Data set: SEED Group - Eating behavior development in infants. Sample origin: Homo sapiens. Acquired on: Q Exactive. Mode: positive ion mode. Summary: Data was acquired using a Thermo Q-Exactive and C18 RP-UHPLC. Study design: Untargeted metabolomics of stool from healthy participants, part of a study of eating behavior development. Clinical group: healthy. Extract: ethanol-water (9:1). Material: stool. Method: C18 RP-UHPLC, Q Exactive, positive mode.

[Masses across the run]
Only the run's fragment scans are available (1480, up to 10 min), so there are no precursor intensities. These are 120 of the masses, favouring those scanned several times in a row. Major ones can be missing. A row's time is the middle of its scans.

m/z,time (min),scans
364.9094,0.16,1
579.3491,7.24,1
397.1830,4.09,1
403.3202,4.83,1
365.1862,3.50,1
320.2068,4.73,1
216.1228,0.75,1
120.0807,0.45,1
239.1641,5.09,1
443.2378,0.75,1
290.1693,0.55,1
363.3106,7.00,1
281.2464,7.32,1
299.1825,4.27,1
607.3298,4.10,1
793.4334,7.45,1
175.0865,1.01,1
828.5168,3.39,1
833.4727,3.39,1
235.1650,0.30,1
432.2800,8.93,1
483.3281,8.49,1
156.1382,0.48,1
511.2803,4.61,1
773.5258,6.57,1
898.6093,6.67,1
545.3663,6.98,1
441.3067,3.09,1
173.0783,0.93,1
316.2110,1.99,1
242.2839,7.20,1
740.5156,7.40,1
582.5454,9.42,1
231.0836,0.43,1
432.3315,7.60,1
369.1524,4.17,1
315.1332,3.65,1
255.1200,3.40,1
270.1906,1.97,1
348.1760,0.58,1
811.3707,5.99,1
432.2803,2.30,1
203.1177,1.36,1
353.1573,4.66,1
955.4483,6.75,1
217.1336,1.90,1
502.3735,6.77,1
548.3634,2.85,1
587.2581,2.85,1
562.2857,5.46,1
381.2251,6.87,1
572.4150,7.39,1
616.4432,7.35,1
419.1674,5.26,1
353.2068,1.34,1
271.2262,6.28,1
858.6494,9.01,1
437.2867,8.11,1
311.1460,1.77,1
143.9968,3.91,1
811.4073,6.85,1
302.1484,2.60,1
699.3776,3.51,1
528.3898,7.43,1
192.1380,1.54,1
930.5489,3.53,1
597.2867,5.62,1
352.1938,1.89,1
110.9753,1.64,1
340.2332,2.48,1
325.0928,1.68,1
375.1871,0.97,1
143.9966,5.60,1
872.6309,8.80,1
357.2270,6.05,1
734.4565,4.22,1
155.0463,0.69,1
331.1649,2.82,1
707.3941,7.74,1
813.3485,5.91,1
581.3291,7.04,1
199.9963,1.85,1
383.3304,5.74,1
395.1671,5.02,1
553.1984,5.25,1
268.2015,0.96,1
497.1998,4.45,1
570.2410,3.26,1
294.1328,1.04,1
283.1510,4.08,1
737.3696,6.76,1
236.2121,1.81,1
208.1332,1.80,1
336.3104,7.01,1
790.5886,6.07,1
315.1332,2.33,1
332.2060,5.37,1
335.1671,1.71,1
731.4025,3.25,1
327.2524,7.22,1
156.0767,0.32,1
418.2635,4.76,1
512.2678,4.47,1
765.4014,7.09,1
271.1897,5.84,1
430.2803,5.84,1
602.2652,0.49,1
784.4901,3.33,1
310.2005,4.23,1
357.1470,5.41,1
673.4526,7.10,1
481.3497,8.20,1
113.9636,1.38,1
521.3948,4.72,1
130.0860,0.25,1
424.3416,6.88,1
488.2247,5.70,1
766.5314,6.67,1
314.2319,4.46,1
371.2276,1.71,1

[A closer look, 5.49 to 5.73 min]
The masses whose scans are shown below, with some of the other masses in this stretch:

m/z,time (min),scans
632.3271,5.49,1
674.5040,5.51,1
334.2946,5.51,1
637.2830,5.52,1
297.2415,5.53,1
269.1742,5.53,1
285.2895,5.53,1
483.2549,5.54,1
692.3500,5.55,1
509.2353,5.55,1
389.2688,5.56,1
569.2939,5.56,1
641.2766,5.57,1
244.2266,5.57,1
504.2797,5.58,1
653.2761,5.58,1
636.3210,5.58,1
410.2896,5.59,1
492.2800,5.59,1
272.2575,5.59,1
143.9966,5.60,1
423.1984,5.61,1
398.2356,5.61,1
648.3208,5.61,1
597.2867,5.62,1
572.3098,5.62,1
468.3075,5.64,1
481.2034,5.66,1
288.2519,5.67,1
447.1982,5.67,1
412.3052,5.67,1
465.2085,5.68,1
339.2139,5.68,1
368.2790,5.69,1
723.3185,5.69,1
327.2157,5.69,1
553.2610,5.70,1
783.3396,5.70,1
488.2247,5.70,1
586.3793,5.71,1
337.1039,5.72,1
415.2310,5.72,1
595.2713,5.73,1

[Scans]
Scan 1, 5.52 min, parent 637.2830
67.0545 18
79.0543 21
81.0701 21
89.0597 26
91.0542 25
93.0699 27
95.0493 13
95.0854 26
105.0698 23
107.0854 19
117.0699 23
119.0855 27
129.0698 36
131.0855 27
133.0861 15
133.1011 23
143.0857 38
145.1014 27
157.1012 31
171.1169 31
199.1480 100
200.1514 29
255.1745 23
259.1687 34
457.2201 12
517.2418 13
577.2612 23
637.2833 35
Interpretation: Ion formula probably C30H46NaO13+.
Assigned peaks:
- 67.0545 = C5H7+
- 79.0543 = C6H7+
- 81.0701 = C6H9+
- 89.0597 = C4H9O2+
- 91.0542 = C7H7+
- 93.0699 = C7H9+
- 95.0493 = C6H7O+
- 95.0854 = C7H11+
- 105.0698 = C8H9+
- 107.0854 = C8H11+
- 117.0699 = C9H9+
- 119.0855 = C9H11+
- 129.0698 = C10H9+
- 131.0855 = C10H11+
- 143.0857 = C11H11+
- 145.1014 = C11H13+
- 157.1012 = C12H13+
- 171.1169 = C13H15+
- 199.1480 = C15H19+
- 255.1745 = C18H23O+
- 259.1687 = C17H23O2+
- 457.2201 = C24H34NaO7+
- 577.2612 = C28H42NaO11+ (loss of C2H4O2)
- 637.2833 = C30H46NaO13+ (precursor)

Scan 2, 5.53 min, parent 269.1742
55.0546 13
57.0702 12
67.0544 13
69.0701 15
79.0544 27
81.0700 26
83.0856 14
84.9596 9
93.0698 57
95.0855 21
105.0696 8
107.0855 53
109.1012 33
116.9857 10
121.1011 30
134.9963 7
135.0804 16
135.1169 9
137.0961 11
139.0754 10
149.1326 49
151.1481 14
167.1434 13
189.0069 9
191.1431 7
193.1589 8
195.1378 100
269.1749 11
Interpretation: Ion C15H25O4+, likely [M+H]+ of C15H24O4; structure open.
Assigned peaks:
- 55.0546 = C4H7+
- 57.0702 = C4H9+
- 67.0544 = C5H7+
- 69.0701 = C5H9+
- 79.0544 = C6H7+
- 81.0700 = C6H9+
- 83.0856 = C6H11+
- 93.0698 = C7H9+
- 95.0855 = C7H11+
- 105.0696 = C8H9+
- 107.0855 = C8H11+
- 109.1012 = C8H13+
- 121.1011 = C9H13+
- 135.0804 = C9H11O+
- 135.1169 = C10H15+
- 137.0961 = C9H13O+
- 139.0754 = C8H11O2+
- 149.1326 = C11H17+
- 151.1481 = C11H19+
- 167.1434 = C11H19O+
- 191.1431 = C13H19O+ (loss of C2H6O3)
- 193.1589 = C13H21O+ (loss of C2H4O3)
- 195.1378 = C12H19O2+ (loss of C3H6O2)
- 269.1749 = C15H25O4+ (precursor)

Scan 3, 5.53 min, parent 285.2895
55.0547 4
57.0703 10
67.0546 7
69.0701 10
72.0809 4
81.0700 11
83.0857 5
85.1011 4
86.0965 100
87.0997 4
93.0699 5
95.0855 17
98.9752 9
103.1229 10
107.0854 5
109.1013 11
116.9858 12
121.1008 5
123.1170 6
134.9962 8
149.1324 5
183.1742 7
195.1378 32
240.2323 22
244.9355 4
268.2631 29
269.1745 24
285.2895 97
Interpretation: Ion C17H37N2O+, likely [M+H]+ of C17H36N2O; structure open.
Assigned peaks:
- 55.0547 = C4H7+
- 57.0703 = C4H9+
- 67.0546 = C5H7+
- 69.0701 = C5H9+
- 72.0809 = C4H10N+
- 81.0700 = C6H9+
- 83.0857 = C6H11+
- 86.0965 = C5H12N+
- 93.0699 = C7H9+
- 95.0855 = C7H11+
- 103.1229 = C5H15N2+
- 107.0854 = C8H11+
- 109.1013 = C8H13+
- 121.1008 = C9H13+
- 123.1170 = C9H15+
- 149.1324 = C11H17+
- 183.1742 = C12H23O+
- 240.2323 = C15H30NO+ (loss of C2H7N)
- 268.2631 = C17H34NO+ (loss of NH3)
- 285.2895 = C17H37N2O+ (precursor)

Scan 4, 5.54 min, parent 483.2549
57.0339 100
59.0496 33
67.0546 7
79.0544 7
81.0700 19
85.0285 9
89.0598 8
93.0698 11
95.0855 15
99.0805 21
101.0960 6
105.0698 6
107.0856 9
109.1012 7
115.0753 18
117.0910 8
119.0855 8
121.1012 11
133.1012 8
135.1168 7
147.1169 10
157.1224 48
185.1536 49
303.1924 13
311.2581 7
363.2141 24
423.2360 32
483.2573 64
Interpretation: Precursor loses C6H12O6 to 303.1924. Fragments with one fitting formula: 157.1224 C9H17O2+, 147.1169 C11H15+, 135.1168 C10H15+, 121.1012 C9H13+, 119.0855 C9H11+, 117.0910 C6H13O2+, 115.0753 C6H11O2+, 109.1012 C8H13+, 107.0856 C8H11+, 105.0698 C8H9+, 101.0960 C6H13O+, 99.0805 C6H11O+, 95.0855 C7H11+, 93.0698 C7H9+, 89.0598 C4H9O2+, 85.0285 C4H5O2+, 81.0700 C6H9+, 79.0544 C6H7+, 67.0546 C5H7+, 59.0496 C3H7O+, 57.0339 C3H5O+. Formula candidates: C20H39N2O11+ 0.35; C23H40NaO9+ 0.15.

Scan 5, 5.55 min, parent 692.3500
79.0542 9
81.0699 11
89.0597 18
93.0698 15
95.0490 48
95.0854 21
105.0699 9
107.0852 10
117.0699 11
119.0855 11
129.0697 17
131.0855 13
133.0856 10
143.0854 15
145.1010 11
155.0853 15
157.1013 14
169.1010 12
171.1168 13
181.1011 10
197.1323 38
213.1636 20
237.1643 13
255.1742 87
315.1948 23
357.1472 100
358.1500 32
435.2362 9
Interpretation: Fragments with one fitting formula: 171.1168 C13H15+, 169.1010 C13H13+, 157.1013 C12H13+, 155.0853 C12H11+, 145.1010 C11H13+, 143.0854 C11H11+, 131.0855 C10H11+, 129.0697 C10H9+, 119.0855 C9H11+, 117.0699 C9H9+, 107.0852 C8H11+, 105.0699 C8H9+, 95.0854 C7H11+, 95.0490 C6H7O+, 93.0698 C7H9+, 89.0597 C4H9O2+, 81.0699 C6H9+, 79.0542 C6H7+. Commonly read as 89.0597 (polyethylene glycol unit), though other structures fit. Formula candidates: C32H54NO15+ 0.26.

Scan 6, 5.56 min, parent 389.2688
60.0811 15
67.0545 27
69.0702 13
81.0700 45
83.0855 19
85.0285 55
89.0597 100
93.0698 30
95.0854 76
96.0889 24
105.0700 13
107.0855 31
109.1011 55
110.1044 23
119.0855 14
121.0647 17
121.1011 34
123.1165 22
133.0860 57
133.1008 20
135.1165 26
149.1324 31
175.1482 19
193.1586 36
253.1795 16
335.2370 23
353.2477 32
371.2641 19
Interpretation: Ion C24H37O4+, likely [M+H]+ of C24H36O4; structure open.
Assigned peaks:
- 67.0545 = C5H7+
- 69.0702 = C5H9+
- 81.0700 = C6H9+
- 83.0855 = C6H11+
- 85.0285 = C4H5O2+
- 93.0698 = C7H9+
- 95.0854 = C7H11+
- 105.0700 = C8H9+
- 107.0855 = C8H11+
- 109.1011 = C8H13+
- 119.0855 = C9H11+
- 121.0647 = C8H9O+
- 121.1011 = C9H13+
- 123.1165 = C9H15+
- 135.1165 = C10H15+
- 149.1324 = C11H17+
- 175.1482 = C13H19+
- 193.1586 = C13H21O+
- 253.1795 = C15H25O3+
- 335.2370 = C24H31O+ (loss of 3 H2O)
- 353.2477 = C24H33O2+ (loss of 2 H2O)

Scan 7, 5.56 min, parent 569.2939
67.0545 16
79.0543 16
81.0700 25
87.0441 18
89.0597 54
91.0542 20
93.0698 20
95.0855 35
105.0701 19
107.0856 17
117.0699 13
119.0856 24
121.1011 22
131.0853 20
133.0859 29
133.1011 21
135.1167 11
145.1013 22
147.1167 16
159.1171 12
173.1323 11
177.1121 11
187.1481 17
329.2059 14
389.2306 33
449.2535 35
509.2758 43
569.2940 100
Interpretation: Precursor loses C6H12O6 to 389.2306. Formula candidates: C29H45O11+ 0.61. Under C29H45O11+: fragment formulas: 509.2758 C27H41O9+, 449.2535 C25H37O7+, 389.2306 C23H33O5+, 187.1481 C14H19+, 177.1121 C8H17O4+, 173.1323 C13H17+, 159.1171 C12H15+, 147.1167 C11H15+, 145.1013 C11H13+, 135.1167 C10H15+, 131.0853 C10H11+, 121.1011 C9H13+, 119.0856 C9H11+, 117.0699 C9H9+, 107.0856 C8H11+, 105.0701 C8H9+, 95.0855 C7H11+, 93.0698 C7H9+, 91.0542 C7H7+, 89.0597 C4H9O2+, 87.0441 C4H7O2+, 81.0700 C6H9+, 79.0543 C6H7+, 67.0545 C5H7+. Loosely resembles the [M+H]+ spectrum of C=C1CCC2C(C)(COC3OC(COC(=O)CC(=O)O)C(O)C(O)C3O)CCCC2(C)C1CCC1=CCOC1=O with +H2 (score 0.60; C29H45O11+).

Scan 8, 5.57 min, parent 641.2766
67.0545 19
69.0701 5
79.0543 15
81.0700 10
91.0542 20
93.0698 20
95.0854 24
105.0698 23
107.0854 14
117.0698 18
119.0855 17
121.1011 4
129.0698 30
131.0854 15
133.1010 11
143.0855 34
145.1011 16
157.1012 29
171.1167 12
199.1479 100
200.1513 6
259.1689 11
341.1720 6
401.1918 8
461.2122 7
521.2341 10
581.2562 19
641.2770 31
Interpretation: Precursor loses C2H4O2 to 581.2562. Fragments with one fitting formula: 171.1167 C13H15+, 157.1012 C12H13+, 145.1011 C11H13+, 143.0855 C11H11+, 131.0854 C10H11+, 129.0698 C10H9+, 119.0855 C9H11+, 117.0698 C9H9+, 107.0854 C8H11+, 105.0698 C8H9+, 95.0854 C7H11+, 93.0698 C7H9+, 91.0542 C7H7+, 81.0700 C6H9+, 79.0543 C6H7+, 69.0701 C5H9+, 67.0545 C5H7+. Commonly read as 91.0542 (benzyl or tropylium), though other structures fit. Formula candidates: C26H45N2O16+ 0.37; C31H45O14+ 0.15.

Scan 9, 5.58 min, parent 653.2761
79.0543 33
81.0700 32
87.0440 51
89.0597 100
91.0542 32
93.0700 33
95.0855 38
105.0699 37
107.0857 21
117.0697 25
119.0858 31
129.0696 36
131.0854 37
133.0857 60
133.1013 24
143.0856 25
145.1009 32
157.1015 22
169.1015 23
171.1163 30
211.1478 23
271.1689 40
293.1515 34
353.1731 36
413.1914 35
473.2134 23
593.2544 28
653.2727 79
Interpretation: Precursor loses C2H4O2 to 593.2544, C6H12O6 to 473.2134. Fragments with one fitting formula: 171.1163 C13H15+, 169.1015 C13H13+, 157.1015 C12H13+, 145.1009 C11H13+, 143.0856 C11H11+, 131.0854 C10H11+, 129.0696 C10H9+, 119.0858 C9H11+, 117.0697 C9H9+, 107.0857 C8H11+, 105.0699 C8H9+, 95.0855 C7H11+, 93.0700 C7H9+, 91.0542 C7H7+, 89.0597 C4H9O2+, 87.0440 C4H7O2+, 81.0700 C6H9+, 79.0543 C6H7+. Commonly read as 91.0542 (benzyl or tropylium), 89.0597 (polyethylene glycol unit), though other structures fit. Formula candidates: C25H50O17P+ 0.12; C39H41O9+ 0.08.

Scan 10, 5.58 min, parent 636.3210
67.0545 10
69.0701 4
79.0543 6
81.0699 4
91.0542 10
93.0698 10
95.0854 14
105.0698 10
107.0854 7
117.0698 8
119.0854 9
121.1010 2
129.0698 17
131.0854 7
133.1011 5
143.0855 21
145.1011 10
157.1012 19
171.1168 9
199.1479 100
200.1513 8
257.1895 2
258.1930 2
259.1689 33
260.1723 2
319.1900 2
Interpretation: Formula candidates: C29H50NO14+ 0.65. If right, neutral C29H46O14, [M+NH4]+. Under C29H50NO14+: assigned product ions: 259.1689 C17H23O2+, 199.1479 C15H19+, 171.1168 C13H15+, 157.1012 C12H13+, 145.1011 C11H13+, 143.0855 C11H11+, 131.0854 C10H11+, 129.0698 C10H9+, 119.0854 C9H11+, 117.0698 C9H9+, 107.0854 C8H11+, 105.0698 C8H9+, 95.0854 C7H11+, 93.0698 C7H9+, 91.0542 C7H7+, 79.0543 C6H7+, 67.0545 C5H7+.

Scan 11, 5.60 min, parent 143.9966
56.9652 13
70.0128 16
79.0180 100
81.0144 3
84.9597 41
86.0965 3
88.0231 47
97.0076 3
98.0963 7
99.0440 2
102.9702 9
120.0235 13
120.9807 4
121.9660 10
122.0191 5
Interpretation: Fragments with one fitting formula: 79.0180 C5H3O+.

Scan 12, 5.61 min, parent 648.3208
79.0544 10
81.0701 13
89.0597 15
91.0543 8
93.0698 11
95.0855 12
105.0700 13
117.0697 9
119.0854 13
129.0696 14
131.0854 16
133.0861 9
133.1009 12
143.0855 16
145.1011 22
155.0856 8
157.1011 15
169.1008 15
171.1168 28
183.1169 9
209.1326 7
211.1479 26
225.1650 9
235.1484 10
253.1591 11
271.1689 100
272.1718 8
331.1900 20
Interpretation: Ion formula probably C30H50NO14+.
Assigned peaks:
- 79.0544 = C6H7+
- 81.0701 = C6H9+
- 89.0597 = C4H9O2+
- 91.0543 = C7H7+
- 93.0698 = C7H9+
- 95.0855 = C7H11+
- 105.0700 = C8H9+
- 117.0697 = C9H9+
- 119.0854 = C9H11+
- 129.0696 = C10H9+
- 131.0854 = C10H11+
- 143.0855 = C11H11+
- 145.1011 = C11H13+
- 155.0856 = C12H11+
- 157.1011 = C12H13+
- 169.1008 = C13H13+
- 171.1168 = C13H15+
- 183.1169 = C14H15+
- 209.1326 = C16H17+
- 211.1479 = C16H19+
- 235.1484 = C18H19+
- 253.1591 = C18H21O+
- 271.1689 = C18H23O2+
- 331.1900 = C20H27O4+

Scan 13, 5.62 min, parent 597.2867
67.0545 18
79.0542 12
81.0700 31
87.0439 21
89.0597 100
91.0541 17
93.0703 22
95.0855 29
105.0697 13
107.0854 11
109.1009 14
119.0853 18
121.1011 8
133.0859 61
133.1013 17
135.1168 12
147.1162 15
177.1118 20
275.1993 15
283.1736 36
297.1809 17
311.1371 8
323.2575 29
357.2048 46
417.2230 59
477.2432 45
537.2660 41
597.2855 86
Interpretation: Ion formula probably C28H46NaO12+. This scan alone may not settle the call.
Assigned peaks:
- 67.0545 = C5H7+
- 79.0542 = C6H7+
- 81.0700 = C6H9+
- 87.0439 = C4H7O2+
- 89.0597 = C4H9O2+
- 91.0541 = C7H7+
- 93.0703 = C7H9+
- 95.0855 = C7H11+
- 105.0697 = C8H9+
- 107.0854 = C8H11+
- 109.1009 = C8H13+
- 119.0853 = C9H11+
- 121.1011 = C9H13+
- 135.1168 = C10H15+
- 147.1162 = C11H15+
- 177.1118 = C8H17O4+
- 297.1809 = C18H26NaO2+
- 323.2575 = C20H35O3+
- 357.2048 = C20H30NaO4+
- 417.2230 = C22H34NaO6+
- 537.2660 = C26H42NaO10+ (loss of C2H4O2)
- 597.2855 = C28H46NaO12+ (precursor)

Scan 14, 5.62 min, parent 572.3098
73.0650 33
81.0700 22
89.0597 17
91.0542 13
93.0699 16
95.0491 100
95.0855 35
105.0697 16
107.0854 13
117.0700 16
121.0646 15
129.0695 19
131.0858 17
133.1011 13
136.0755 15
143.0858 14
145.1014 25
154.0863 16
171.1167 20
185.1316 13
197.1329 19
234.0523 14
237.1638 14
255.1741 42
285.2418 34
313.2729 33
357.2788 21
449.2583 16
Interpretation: Fragments with one fitting formula: 171.1167 C13H15+, 154.0863 C8H12NO2+, 145.1014 C11H13+, 143.0858 C11H11+, 131.0858 C10H11+, 129.0695 C10H9+, 117.0700 C9H9+, 107.0854 C8H11+, 105.0697 C8H9+, 95.0855 C7H11+, 95.0491 C6H7O+, 93.0699 C7H9+, 91.0542 C7H7+, 89.0597 C4H9O2+, 81.0700 C6H9+, 73.0650 C4H9O+. Commonly read as 89.0597 (polyethylene glycol unit), though other structures fit.

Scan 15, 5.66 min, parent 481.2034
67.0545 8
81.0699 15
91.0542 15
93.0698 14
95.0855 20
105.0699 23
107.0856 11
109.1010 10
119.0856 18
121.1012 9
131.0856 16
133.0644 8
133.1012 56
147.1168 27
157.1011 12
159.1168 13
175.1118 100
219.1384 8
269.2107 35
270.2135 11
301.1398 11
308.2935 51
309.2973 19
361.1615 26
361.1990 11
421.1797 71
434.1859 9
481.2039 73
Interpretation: Ion C22H34NaO10+, likely [M+Na]+ of C22H34O10; structure open.
Assigned peaks:
- 67.0545 = C5H7+
- 81.0699 = C6H9+
- 91.0542 = C7H7+
- 93.0698 = C7H9+
- 95.0855 = C7H11+
- 105.0699 = C8H9+
- 107.0856 = C8H11+
- 109.1010 = C8H13+
- 119.0856 = C9H11+
- 121.1012 = C9H13+
- 131.0856 = C10H11+
- 133.0644 = C9H9O+
- 147.1168 = C11H15+
- 157.1011 = C12H13+
- 159.1168 = C12H15+
- 175.1118 = C12H15O+
- 219.1384 = C14H19O2+
- 269.2107 = C16H29O3+
- 301.1398 = C16H22NaO4+
- 361.1615 = C18H26NaO6+
- 361.1990 = C19H30NaO5+
- 481.2039 = C22H34NaO10+ (precursor)

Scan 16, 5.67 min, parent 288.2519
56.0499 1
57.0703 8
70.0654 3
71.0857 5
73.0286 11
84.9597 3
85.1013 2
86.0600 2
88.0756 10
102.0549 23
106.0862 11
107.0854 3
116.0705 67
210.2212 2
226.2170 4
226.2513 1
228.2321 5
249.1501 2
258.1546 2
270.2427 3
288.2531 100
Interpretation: Ion C16H34NO3+, likely [M+H]+ of C16H33NO3; structure open. Likely class: Carboxylic acids and derivatives.
Assigned peaks:
- 57.0703 = C4H9+
- 70.0654 = C4H8N+
- 71.0857 = C5H11+
- 73.0286 = C3H5O2+
- 88.0756 = C4H10NO+
- 102.0549 = C4H8NO2+
- 106.0862 = C4H12NO2+
- 107.0854 = C8H11+
- 116.0705 = C5H10NO2+
- 226.2170 = C14H28NO+ (loss of C2H6O2)
- 228.2321 = C14H30NO+ (loss of C2H4O2)
- 270.2427 = C16H32NO2+ (loss of H2O)
- 288.2531 = C16H34NO3+ (precursor)

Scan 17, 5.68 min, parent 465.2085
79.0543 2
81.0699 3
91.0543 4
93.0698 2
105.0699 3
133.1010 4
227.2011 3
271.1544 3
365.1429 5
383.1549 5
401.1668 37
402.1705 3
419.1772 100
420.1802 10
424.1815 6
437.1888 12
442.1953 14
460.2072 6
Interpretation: Formula candidates: C19H33N2O11+ 0.13.

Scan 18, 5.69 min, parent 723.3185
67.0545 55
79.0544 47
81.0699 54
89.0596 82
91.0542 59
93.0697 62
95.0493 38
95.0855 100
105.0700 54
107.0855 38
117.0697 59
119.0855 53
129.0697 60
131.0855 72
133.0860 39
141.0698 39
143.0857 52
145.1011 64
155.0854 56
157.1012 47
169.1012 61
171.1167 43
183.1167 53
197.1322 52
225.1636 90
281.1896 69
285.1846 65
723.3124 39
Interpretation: Ion C34H52NaO15+, likely [M+Na]+ of C34H52O15; structure open. Another ion of the same compound would help confirm this.
Assigned peaks:
- 67.0545 = C5H7+
- 79.0544 = C6H7+
- 81.0699 = C6H9+
- 89.0596 = C4H9O2+
- 91.0542 = C7H7+
- 93.0697 = C7H9+
- 95.0493 = C6H7O+
- 95.0855 = C7H11+
- 105.0700 = C8H9+
- 107.0855 = C8H11+
- 117.0697 = C9H9+
- 119.0855 = C9H11+
- 129.0697 = C10H9+
- 131.0855 = C10H11+
- 141.0698 = C11H9+
- 143.0857 = C11H11+
- 145.1011 = C11H13+
- 155.0854 = C12H11+
- 157.1012 = C12H13+
- 169.1012 = C13H13+
- 171.1167 = C13H15+
- 183.1167 = C14H15+
- 197.1322 = C15H17+
- 225.1636 = C17H21+
- 281.1896 = C20H25O+
- 285.1846 = C19H25O2+
- 723.3124 = C34H52NaO15+ (precursor)

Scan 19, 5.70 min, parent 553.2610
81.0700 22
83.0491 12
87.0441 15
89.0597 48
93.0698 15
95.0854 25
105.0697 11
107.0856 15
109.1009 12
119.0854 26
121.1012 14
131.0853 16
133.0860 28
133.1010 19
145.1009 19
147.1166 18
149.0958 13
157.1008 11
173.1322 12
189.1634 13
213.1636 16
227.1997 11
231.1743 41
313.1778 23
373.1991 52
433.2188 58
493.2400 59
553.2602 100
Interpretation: Ion C26H42NaO11+, likely [M+Na]+ of C26H42O11; structure open.
Assigned peaks:
- 81.0700 = C6H9+
- 83.0491 = C5H7O+
- 87.0441 = C4H7O2+
- 89.0597 = C4H9O2+
- 93.0698 = C7H9+
- 95.0854 = C7H11+
- 105.0697 = C8H9+
- 107.0856 = C8H11+
- 109.1009 = C8H13+
- 119.0854 = C9H11+
- 121.1012 = C9H13+
- 131.0853 = C10H11+
- 145.1009 = C11H13+
- 147.1166 = C11H15+
- 149.0958 = C10H13O+
- 157.1008 = C12H13+
- 173.1322 = C13H17+
- 189.1634 = C14H21+
- 213.1636 = C16H21+
- 227.1997 = C14H27O2+
- 231.1743 = C16H23O+
- 313.1778 = C18H26NaO3+
- 373.1991 = C20H30NaO5+
- 433.2188 = C22H34NaO7+
- 493.2400 = C24H38NaO9+ (loss of C2H4O2)
- 553.2602 = C26H42NaO11+ (precursor)

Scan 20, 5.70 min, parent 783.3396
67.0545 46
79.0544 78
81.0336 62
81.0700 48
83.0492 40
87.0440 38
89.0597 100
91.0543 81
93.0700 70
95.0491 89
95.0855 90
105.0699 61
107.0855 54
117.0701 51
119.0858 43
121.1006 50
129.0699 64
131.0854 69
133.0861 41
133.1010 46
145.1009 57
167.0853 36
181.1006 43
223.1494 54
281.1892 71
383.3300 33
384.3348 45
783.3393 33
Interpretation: Fragments with one fitting formula: 145.1009 C11H13+, 131.0854 C10H11+, 129.0699 C10H9+, 121.1006 C9H13+, 119.0858 C9H11+, 117.0701 C9H9+, 107.0855 C8H11+, 105.0699 C8H9+, 95.0855 C7H11+, 95.0491 C6H7O+, 93.0700 C7H9+, 91.0543 C7H7+, 89.0597 C4H9O2+, 87.0440 C4H7O2+, 83.0492 C5H7O+, 81.0700 C6H9+, 81.0336 C5H5O+, 79.0544 C6H7+, 67.0545 C5H7+. Commonly read as 91.0543 (benzyl or tropylium), 89.0597 (polyethylene glycol unit), though other structures fit.

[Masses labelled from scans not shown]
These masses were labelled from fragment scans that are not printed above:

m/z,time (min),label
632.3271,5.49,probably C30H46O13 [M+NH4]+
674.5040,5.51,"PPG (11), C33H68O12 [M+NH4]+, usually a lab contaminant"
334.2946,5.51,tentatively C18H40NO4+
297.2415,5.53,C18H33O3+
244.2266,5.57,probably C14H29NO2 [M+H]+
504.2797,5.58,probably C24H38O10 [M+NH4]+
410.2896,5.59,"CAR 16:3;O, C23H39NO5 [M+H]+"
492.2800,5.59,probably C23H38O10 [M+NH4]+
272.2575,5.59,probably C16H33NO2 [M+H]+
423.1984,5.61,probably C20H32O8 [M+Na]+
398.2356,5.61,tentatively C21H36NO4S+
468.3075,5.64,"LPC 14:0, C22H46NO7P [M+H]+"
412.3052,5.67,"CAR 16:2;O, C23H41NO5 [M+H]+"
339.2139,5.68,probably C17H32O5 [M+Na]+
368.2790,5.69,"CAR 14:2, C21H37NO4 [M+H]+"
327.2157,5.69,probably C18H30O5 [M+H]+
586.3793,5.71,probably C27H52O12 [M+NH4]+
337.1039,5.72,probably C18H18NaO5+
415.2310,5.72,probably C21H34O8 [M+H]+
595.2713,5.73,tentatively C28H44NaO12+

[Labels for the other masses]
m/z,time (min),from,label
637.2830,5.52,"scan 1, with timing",probably [M+Na]+ of the molecule that gives 632.3271 (C30H46O13)
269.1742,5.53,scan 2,probably C15H24O4 [M+H]+
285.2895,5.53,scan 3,probably C17H36N2O [M+H]+
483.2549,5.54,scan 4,unlabelled
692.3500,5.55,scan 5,unlabelled
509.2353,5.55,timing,probably [M+Na]+ of the molecule that gives 504.2797 (C24H38O10)
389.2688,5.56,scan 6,probably C24H36O4 [M+H]+
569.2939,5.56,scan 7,unlabelled
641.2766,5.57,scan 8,unlabelled
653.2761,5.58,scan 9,unlabelled
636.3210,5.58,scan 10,unlabelled
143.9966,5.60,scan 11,unlabelled
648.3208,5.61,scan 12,tentatively C30H50NO14+
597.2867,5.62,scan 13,tentatively C28H46NaO12+
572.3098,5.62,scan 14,unlabelled
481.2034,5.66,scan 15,probably C22H34O10 [M+Na]+
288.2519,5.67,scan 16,probably C16H33NO3 [M+H]+
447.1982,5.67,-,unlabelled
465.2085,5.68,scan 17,unlabelled
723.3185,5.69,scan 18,probably C34H52O15 [M+Na]+
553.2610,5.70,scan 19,probably C26H42O11 [M+Na]+
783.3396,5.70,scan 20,unlabelled
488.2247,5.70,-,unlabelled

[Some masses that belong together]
- At 5.49 min, 2 masses probably come from one molecule, C30H46O13: 632.3271 [M+NH4]+ and 637.2830 [M+Na]+.
- At 5.58 min, 2 masses probably come from one molecule, C24H38O10: 504.2797 [M+NH4]+ and 509.2353 [M+Na]+.